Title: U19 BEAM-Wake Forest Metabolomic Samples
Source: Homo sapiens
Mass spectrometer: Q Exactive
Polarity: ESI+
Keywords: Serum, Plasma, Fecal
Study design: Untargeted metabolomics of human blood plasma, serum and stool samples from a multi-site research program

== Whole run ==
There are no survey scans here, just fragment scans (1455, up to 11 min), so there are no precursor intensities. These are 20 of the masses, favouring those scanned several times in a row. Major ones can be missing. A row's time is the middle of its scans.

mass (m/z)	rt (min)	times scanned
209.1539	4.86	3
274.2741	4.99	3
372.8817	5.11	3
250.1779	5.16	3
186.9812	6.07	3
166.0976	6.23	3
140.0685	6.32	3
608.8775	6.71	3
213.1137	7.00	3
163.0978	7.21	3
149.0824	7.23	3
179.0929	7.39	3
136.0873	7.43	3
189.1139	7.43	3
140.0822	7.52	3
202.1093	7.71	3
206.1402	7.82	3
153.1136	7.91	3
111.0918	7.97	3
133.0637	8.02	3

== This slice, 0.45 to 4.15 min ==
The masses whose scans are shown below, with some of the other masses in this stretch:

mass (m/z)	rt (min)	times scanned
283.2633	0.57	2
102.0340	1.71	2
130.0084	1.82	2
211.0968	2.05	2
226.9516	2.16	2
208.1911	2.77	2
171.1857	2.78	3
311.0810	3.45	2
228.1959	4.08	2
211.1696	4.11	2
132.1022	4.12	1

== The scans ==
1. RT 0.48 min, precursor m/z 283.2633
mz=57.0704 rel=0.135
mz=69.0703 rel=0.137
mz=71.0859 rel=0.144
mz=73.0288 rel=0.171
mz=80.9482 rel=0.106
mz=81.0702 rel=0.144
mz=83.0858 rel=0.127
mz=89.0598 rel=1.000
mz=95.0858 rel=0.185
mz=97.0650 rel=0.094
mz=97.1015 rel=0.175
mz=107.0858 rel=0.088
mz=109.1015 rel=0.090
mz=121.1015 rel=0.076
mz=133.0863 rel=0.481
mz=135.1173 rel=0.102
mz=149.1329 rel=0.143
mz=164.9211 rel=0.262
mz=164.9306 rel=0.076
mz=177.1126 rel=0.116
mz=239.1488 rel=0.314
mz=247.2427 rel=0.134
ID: The ion is C18H35O2+.
Assigned peaks:
- m/z 247.2427 C18H31+
- m/z 149.1329 C11H17+
- m/z 135.1173 C10H15+
- m/z 121.1015 C9H13+
- m/z 109.1015 C8H13+
- m/z 107.0858 C8H11+
- m/z 97.1015 C7H13+
- m/z 97.0650 C6H9O+
- m/z 95.0858 C7H11+
- m/z 83.0858 C6H11+
- m/z 81.0702 C6H9+
- m/z 73.0288 C3H5O2+
- m/z 71.0859 C5H11+
- m/z 69.0703 C5H9+
- m/z 57.0704 C4H9+

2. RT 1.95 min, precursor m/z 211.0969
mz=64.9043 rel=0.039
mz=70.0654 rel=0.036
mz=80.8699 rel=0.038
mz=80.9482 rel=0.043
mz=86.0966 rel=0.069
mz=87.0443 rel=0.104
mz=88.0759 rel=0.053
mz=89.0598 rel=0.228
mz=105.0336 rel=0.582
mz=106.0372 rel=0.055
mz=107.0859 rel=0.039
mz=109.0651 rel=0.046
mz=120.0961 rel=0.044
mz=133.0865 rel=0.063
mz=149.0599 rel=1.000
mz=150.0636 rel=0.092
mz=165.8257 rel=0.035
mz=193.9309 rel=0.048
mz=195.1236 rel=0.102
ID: C11H15O4+; most likely C11H14O4 as [M+H]+. No structure assigned. Class: Benzene and substituted derivatives.
Chance of each structure for C11H14O4 [M+H]+:
- 0.52 2-(2-Hydroxyethoxy)ethyl benzoate, O=C(OCCOCCO)c1ccccc1
- 0.48 something else
Assigned peaks:
- m/z 149.0599 C9H9O2+
- m/z 109.0651 C7H9O+
- m/z 105.0336 C7H5O+
- m/z 89.0598 C4H9O2+
- m/z 87.0443 C4H7O2+

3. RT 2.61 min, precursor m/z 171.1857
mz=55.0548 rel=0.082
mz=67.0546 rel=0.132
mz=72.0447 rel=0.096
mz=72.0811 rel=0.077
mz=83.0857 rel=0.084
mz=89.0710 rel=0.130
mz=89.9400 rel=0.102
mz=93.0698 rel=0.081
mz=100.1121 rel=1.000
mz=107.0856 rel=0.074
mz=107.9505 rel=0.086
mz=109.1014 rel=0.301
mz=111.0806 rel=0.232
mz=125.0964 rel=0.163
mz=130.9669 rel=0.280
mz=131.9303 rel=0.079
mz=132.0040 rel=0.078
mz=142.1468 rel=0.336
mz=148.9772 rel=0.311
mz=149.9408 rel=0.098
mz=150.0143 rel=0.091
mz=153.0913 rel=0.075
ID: C10H23N2+; most likely C10H22N2 as [M+H]+. No structure assigned.

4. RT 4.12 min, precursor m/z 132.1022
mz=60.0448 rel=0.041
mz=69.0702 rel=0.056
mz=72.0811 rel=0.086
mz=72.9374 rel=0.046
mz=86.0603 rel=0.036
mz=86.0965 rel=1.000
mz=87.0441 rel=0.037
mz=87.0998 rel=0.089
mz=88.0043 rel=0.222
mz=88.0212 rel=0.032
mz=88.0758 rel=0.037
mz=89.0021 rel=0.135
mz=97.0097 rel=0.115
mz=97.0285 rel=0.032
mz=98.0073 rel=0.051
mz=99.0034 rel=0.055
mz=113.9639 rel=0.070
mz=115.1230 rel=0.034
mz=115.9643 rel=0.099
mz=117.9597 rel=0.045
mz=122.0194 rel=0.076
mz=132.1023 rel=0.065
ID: C6H14NO2+; most likely C6H13NO2 as [M+H]+. No structure assigned.
Chance of each structure for C6H13NO2 [M+H]+:
- 0.13 Leucine, CC(C)CC(N)C(=O)O
- 0.06 Isoleucine, CCC(C)C(N)C(=O)O
- 0.04 Norleucine, CCCCC(N)C(=O)O
- 0.77 something else
Assigned peaks:
- m/z 132.1023 C6H14NO2+ precursor
- m/z 86.0965 C5H12N+
- m/z 72.0811 C4H10N+
- m/z 69.0702 C5H9+
- m/z 60.0448 C2H6NO+

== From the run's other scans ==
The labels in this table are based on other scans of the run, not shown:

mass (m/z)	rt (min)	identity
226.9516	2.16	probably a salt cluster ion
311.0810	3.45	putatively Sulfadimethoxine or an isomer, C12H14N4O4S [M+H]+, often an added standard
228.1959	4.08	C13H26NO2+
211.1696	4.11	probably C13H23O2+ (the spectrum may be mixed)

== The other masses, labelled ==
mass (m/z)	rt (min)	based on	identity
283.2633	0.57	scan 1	C18H35O2+
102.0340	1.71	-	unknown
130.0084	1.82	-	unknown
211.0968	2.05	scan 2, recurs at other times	probably C11H14O4 [M+H]+ (perhaps background, or a peak's tail)
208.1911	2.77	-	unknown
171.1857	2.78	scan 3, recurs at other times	probably C10H22N2 [M+H]+ (perhaps background, or a peak's tail)
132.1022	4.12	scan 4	probably C6H13NO2 [M+H]+